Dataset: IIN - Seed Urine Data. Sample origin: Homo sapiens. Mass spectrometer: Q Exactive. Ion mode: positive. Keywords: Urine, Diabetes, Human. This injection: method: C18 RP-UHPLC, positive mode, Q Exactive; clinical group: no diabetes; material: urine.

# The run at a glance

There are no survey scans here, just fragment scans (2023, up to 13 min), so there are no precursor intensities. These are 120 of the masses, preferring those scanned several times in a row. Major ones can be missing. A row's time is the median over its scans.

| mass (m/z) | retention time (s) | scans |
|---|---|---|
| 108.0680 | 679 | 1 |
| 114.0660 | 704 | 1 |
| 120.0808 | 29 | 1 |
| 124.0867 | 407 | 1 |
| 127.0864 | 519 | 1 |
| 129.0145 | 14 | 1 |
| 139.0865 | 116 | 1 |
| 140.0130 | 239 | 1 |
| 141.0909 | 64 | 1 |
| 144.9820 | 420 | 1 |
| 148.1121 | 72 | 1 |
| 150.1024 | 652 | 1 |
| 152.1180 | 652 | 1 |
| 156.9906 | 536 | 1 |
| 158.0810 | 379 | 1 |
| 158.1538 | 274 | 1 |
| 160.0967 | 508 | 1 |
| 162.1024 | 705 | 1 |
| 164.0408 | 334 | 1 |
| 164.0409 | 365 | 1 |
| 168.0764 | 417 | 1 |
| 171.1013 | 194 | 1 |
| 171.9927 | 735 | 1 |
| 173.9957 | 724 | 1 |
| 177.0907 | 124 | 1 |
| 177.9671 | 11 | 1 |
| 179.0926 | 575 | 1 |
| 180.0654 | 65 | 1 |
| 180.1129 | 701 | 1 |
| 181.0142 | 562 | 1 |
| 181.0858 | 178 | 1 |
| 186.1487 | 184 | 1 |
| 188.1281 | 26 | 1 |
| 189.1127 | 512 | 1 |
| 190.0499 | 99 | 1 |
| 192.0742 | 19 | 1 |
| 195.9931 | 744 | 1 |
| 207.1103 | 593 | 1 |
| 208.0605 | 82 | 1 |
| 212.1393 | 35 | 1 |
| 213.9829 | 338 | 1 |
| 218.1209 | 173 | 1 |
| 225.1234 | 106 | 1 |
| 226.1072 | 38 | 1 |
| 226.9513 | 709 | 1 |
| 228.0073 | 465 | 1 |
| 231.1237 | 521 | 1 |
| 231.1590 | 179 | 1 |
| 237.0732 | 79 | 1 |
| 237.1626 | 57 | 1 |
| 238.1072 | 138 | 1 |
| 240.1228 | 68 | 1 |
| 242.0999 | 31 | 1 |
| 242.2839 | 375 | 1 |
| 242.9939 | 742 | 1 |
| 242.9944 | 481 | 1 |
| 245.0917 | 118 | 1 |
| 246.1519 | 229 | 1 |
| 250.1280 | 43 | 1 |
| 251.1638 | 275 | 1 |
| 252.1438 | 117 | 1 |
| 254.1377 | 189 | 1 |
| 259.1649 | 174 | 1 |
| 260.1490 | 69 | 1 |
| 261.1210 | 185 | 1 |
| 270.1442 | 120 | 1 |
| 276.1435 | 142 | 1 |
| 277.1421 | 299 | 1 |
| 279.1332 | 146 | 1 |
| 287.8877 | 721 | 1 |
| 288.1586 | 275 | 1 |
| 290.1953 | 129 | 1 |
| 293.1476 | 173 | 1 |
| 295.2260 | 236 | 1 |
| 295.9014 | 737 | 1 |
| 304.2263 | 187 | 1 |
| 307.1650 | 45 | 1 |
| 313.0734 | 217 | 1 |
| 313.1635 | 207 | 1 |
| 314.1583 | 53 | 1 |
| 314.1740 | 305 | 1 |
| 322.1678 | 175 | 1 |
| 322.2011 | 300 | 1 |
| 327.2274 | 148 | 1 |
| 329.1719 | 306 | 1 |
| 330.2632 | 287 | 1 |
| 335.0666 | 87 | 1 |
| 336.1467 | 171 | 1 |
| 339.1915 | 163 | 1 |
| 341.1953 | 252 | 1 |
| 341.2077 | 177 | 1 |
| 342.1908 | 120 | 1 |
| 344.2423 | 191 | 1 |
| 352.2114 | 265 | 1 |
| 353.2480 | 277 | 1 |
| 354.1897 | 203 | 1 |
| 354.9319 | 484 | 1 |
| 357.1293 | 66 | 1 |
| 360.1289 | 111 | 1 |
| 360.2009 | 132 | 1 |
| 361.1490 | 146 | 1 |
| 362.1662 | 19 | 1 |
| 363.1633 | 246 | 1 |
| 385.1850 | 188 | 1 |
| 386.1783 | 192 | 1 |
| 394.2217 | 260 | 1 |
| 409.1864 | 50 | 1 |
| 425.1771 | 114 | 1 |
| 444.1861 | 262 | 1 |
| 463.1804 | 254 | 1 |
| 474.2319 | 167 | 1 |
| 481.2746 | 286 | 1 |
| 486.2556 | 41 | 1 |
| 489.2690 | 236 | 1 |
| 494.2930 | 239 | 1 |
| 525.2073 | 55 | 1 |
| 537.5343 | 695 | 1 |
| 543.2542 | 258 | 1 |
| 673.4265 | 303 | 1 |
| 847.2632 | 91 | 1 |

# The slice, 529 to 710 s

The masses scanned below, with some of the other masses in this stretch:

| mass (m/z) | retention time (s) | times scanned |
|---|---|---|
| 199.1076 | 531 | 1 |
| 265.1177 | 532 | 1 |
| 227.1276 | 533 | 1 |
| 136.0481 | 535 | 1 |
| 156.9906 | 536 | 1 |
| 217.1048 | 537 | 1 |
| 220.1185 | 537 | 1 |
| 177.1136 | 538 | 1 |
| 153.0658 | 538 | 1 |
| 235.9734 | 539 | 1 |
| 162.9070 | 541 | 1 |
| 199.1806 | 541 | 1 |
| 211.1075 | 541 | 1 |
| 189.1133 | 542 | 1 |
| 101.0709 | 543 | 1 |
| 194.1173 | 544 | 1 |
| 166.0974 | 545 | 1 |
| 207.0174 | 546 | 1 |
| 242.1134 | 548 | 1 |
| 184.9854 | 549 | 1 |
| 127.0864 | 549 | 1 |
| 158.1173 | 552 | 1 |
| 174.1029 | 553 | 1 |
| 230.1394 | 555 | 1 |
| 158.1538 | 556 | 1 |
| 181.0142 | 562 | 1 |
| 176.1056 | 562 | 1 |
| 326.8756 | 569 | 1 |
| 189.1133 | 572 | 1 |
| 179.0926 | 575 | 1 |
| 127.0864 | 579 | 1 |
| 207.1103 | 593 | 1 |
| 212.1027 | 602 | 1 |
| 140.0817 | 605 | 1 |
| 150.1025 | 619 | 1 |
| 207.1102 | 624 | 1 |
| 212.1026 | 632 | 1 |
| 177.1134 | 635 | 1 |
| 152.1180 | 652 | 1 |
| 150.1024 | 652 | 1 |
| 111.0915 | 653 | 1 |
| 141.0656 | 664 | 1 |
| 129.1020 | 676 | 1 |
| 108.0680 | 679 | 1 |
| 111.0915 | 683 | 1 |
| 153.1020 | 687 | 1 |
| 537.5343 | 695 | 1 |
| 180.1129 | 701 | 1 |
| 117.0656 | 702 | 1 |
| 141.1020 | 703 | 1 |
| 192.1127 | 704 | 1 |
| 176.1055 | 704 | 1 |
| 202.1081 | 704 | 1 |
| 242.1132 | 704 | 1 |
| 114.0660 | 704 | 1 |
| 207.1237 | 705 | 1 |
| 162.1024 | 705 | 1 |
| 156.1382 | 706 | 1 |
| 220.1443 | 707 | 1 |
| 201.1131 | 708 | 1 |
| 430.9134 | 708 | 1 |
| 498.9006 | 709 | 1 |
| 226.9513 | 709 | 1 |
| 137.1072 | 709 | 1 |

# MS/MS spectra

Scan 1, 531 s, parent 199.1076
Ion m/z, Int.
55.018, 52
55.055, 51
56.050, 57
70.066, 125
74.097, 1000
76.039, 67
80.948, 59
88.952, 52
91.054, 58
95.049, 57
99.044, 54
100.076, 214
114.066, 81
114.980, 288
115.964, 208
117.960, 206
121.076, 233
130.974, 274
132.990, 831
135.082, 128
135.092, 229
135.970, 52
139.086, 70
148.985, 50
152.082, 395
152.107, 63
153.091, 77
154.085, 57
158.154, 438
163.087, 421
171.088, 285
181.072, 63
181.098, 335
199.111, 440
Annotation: Ion formula probably C9H15N2O3+. This scan alone may not settle the call.

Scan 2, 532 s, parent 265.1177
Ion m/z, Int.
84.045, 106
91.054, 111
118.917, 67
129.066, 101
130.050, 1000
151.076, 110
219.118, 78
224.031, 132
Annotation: Tentatively Phenylacetylglutamine, NC(=O)CCC(NC(=O)Cc1ccccc1)C(=O)O (C13H16N2O4, [M+H]+). (p = 0.51). Likely class: Carboxylic acids and derivatives.
Possible structures for C13H16N2O4 [M+H]+ (probability): Phenylacetylglutamine, NC(=O)CCC(NC(=O)Cc1ccccc1)C(=O)O: 0.51 | not listed: 0.49
Peak formulas, by exact mass: 151.076 C9H11O2+ | 130.050 C5H8NO3+ | 129.066 C5H9N2O2+ | 91.054 C7H7+ | 84.045 C4H6NO+

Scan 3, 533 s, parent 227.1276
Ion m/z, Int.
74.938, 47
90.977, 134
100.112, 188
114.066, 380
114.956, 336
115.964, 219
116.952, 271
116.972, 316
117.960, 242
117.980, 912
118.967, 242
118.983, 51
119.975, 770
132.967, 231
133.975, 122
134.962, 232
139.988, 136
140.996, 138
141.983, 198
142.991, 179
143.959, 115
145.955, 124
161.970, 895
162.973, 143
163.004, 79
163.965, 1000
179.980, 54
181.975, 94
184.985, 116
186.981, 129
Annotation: Ion formula probably C12H19O4+. This spectrum alone may not be enough to confirm it. Some main peaks are unassigned, so the spectrum may be mixed.

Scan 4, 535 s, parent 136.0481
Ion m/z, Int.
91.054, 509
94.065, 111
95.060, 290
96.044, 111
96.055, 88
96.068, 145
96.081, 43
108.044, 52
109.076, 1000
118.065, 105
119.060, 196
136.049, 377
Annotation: Low-mass fragments fit 96.055 C4H6N3+.

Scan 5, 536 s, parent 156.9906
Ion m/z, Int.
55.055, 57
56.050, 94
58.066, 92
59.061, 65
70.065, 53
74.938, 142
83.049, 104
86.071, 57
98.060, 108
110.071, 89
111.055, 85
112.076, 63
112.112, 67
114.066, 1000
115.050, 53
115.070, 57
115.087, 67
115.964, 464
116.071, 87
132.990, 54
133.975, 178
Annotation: Not annotated.

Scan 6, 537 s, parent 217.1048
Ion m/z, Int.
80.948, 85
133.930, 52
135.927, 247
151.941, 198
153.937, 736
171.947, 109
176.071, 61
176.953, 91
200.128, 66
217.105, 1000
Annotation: Reads as inorganic or metal-containing ion. (p = 0.80)

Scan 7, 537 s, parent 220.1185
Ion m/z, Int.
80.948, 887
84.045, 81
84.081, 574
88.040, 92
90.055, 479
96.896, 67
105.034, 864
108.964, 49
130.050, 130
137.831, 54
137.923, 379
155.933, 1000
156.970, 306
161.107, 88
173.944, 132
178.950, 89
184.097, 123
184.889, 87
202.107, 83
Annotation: Ion formula probably C9H18NO5+. This scan alone may not settle the call. Some main peaks are unassigned, so the spectrum may be mixed.

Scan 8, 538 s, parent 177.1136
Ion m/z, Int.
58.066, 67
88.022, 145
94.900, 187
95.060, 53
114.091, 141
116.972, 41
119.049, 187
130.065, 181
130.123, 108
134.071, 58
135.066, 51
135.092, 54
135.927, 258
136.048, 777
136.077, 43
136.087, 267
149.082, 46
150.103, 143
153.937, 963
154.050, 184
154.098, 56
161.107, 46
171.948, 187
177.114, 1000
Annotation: Ion formula probably C9H13N4+. This spectrum alone may not be enough to confirm it.

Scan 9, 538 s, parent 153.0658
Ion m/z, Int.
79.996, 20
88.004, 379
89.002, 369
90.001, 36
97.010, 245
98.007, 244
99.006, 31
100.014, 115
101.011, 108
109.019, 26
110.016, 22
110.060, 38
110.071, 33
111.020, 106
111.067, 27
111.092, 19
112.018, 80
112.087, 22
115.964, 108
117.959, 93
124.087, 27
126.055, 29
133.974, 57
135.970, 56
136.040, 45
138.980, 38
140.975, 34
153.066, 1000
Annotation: Ion formula probably C7H9N2O2+.

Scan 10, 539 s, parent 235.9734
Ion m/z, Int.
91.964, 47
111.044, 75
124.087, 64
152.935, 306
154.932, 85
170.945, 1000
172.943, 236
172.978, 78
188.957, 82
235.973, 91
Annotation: Reads as inorganic or metal-containing ion. (p = 0.80)

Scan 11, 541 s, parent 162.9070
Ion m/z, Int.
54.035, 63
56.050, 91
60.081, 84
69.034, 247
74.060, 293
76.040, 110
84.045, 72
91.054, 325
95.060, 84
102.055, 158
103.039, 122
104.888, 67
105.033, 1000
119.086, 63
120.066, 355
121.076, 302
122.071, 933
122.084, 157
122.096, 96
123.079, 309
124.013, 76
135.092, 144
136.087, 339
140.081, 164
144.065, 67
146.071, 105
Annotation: No confident match or formula.

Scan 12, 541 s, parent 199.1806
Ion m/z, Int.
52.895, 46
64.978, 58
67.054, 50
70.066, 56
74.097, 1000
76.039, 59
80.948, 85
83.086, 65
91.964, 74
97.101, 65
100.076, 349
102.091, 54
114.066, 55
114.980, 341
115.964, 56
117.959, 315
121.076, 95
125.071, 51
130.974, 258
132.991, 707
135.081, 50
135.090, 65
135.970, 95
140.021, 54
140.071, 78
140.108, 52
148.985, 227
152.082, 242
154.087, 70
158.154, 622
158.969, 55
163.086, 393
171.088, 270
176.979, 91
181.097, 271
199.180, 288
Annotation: Ion formula probably C11H23N2O+. This scan alone may not settle the call. Some main peaks are unassigned, so the spectrum may be mixed.

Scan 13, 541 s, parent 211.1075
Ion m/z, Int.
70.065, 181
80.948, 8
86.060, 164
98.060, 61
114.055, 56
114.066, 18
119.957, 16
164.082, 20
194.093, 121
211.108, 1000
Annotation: [M+H]+ of C10H14N2O3; a weak lead is Cyclic-Pro-hyp, O=C1C2CC(O)CN2C(=O)C2CCCN12 or something close to it. (p = 0.60). Likely class: Carboxylic acids and derivatives.
Peak formulas, by exact mass: 211.108 C10H15N2O3+ precursor | 114.055 C5H8NO2+ loss of C5H7NO | 98.060 C5H8NO+ | 86.060 C4H8NO+ | 70.065 C4H8N+

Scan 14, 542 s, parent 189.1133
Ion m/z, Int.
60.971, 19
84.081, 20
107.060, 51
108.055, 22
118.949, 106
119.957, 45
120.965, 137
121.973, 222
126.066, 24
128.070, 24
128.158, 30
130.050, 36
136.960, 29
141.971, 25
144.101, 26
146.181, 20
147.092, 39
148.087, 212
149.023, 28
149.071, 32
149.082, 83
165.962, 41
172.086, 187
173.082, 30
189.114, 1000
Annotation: Reads as inorganic or metal-containing ion. (p = 0.80)

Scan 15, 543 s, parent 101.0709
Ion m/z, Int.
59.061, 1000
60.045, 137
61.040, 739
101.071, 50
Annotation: Ion formula probably C4H9N2O+. (p = 0.80).
Peak formulas, by exact mass: 101.071 C4H9N2O+ precursor | 60.045 C2H6NO+ loss of C2H3N | 59.061 C2H7N2+ loss of C2H2O

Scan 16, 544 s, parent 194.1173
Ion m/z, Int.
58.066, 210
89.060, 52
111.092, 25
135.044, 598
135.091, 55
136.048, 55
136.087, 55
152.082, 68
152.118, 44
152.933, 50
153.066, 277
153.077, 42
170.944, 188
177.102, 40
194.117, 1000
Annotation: Likely formula C11H15NO2 ([M+H]+, ion C11H16NO2+). (p = 0.83).
Peak formulas, by exact mass: 194.117 C11H16NO2+ precursor | 135.044 C8H7O2+ loss of C3H9N | 58.066 C3H8N+

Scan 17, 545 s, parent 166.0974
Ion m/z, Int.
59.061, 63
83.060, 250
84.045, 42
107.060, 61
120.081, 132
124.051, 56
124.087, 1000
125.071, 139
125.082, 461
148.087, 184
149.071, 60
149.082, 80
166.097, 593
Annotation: Likely formula C8H11N3O ([M+H]+, ion C8H12N3O+). (p = 0.88).
Possible structures for C8H11N3O [M+H]+ (probability): N-(2,5-dimethylpyrimidin-4-yl)acetamide, CC(=O)Nc1nc(C)ncc1C (in silico): 0.09 | CC(=O)Nc1cnc(C)nc1C (in silico): 0.04 | CC(=O)Nc1nc(C)cnc1C (in silico): 0.04 | not listed: 0.83
Peak formulas, by exact mass: 166.097 C8H12N3O+ precursor | 149.071 C8H9N2O+ loss of NH3 | 148.087 C8H10N3+ loss of H2O | 125.071 C6H9N2O+ loss of C2H3N | 124.087 C6H10N3+ loss of C2H2O | 124.051 C5H6N3O+ loss of C3H6 | 107.060 C6H7N2+ loss of C2H5NO | 84.045 C4H6NO+ loss of C4H6N2 | 83.060 C4H7N2+ loss of C4H5NO | 59.061 C2H7N2+

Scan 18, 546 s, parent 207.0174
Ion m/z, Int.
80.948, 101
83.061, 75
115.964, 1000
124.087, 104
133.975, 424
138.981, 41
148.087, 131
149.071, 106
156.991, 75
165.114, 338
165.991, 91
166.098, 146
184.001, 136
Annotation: Low-mass fragments fit 83.061 C4H7N2+.

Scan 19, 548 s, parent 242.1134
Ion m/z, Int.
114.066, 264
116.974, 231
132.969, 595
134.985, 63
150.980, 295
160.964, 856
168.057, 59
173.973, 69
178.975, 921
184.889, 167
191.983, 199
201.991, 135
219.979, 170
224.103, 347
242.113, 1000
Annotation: Reads as inorganic or metal-containing ion. (p = 0.80)

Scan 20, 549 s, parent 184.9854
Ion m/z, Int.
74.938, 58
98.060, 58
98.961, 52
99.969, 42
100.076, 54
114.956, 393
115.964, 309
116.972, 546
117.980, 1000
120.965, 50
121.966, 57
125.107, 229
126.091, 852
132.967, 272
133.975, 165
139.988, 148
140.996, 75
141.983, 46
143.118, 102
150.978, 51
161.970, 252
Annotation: Reads as inorganic or metal-containing ion. (p = 0.80)

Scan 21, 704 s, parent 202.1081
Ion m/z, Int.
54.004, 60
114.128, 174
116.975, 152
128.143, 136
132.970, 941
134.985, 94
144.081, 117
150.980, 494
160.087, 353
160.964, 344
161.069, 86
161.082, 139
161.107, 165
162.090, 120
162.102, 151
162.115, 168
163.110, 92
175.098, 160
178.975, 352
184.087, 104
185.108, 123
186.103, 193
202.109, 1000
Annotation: The ion is C10H12N5+. This scan alone may not settle the call.

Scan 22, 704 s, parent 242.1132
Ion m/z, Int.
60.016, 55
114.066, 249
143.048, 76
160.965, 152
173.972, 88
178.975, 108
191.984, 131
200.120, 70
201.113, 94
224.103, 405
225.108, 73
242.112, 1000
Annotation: Ion formula probably C10H16N3O4+.

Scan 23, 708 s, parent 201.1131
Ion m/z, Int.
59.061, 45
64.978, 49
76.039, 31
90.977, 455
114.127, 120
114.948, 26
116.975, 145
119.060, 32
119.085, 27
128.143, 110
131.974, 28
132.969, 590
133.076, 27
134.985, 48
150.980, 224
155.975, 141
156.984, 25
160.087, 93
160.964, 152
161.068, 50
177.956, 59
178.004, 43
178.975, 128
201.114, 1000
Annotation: Low-mass fragments fit 119.060 C7H7N2+, 114.127 C7H16N+, 59.061 C2H7N2+.

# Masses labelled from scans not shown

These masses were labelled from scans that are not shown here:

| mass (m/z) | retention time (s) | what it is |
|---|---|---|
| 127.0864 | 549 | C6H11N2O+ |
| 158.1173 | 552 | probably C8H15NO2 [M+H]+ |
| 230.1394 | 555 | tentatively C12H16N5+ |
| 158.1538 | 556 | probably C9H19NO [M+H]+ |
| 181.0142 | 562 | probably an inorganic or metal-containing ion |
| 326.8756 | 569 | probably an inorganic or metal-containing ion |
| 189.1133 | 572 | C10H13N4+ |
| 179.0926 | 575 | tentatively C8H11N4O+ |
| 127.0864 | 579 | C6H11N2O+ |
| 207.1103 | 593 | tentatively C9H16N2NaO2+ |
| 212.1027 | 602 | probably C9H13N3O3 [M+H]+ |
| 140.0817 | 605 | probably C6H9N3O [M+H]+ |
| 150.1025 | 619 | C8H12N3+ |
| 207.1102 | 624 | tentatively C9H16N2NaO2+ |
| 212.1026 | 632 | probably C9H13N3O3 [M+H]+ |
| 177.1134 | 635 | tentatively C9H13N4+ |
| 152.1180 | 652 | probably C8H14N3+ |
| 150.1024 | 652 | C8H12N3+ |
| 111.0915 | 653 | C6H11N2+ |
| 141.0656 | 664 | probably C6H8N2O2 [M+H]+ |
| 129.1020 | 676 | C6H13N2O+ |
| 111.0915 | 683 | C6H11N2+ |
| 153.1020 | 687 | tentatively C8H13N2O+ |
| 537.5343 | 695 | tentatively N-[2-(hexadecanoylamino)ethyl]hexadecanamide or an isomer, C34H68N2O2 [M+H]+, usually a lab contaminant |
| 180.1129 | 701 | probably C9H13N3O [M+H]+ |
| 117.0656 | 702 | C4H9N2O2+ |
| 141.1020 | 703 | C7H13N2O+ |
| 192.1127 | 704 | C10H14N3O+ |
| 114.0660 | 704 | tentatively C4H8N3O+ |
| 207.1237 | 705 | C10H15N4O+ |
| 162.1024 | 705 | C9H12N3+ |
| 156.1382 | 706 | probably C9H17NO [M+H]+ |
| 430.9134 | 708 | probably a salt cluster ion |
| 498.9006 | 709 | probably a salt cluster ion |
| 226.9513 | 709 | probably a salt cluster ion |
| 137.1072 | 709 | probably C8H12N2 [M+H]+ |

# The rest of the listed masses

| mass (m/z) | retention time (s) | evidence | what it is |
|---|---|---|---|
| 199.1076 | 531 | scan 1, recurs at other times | tentatively C9H15N2O3+ (perhaps background, or a peak's tail) |
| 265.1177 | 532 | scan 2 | tentatively Phenylacetylglutamine, C13H16N2O4 [M+H]+ |
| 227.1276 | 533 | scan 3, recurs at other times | tentatively C12H19O4+ (the spectrum may be mixed) (perhaps background, or a peak's tail) |
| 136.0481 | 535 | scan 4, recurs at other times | unassigned (perhaps background, or a peak's tail) |
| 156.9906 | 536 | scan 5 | unassigned |
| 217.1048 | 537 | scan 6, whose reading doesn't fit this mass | unassigned |
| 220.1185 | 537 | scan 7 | tentatively C9H18NO5+ (the spectrum may be mixed) |
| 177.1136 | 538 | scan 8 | tentatively C9H13N4+ |
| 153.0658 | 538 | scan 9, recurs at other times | tentatively C7H9N2O2+ (perhaps background, or a peak's tail) |
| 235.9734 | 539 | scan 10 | probably an inorganic or metal-containing ion |
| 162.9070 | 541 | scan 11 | unassigned |
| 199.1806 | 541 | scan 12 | tentatively C11H23N2O+ (the spectrum may be mixed) |
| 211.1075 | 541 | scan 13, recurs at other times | tentatively Cyclic-Pro-hyp or an isomer, C10H14N2O3 [M+H]+ (perhaps background, or a peak's tail) |
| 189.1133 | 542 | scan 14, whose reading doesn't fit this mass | unassigned |
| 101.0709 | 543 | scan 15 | tentatively C4H9N2O+ |
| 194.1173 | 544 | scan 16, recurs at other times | probably C11H15NO2 [M+H]+ (perhaps background, or a peak's tail) |
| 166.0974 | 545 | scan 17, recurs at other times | probably C8H11N3O [M+H]+ (perhaps background, or a peak's tail) |
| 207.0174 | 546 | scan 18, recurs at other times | unassigned (perhaps background, or a peak's tail) |
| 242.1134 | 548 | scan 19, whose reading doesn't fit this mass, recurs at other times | unassigned (perhaps background, or a peak's tail) |
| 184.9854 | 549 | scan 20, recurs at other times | probably an inorganic or metal-containing ion (perhaps background, or a peak's tail) |
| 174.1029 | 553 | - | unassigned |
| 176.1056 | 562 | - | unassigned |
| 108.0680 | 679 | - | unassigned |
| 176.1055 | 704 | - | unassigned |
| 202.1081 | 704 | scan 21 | probably C10H12N5+ |
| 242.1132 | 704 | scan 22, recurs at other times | tentatively C10H16N3O4+ (perhaps background, or a peak's tail) |
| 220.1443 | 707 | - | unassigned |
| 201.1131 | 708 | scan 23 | unassigned |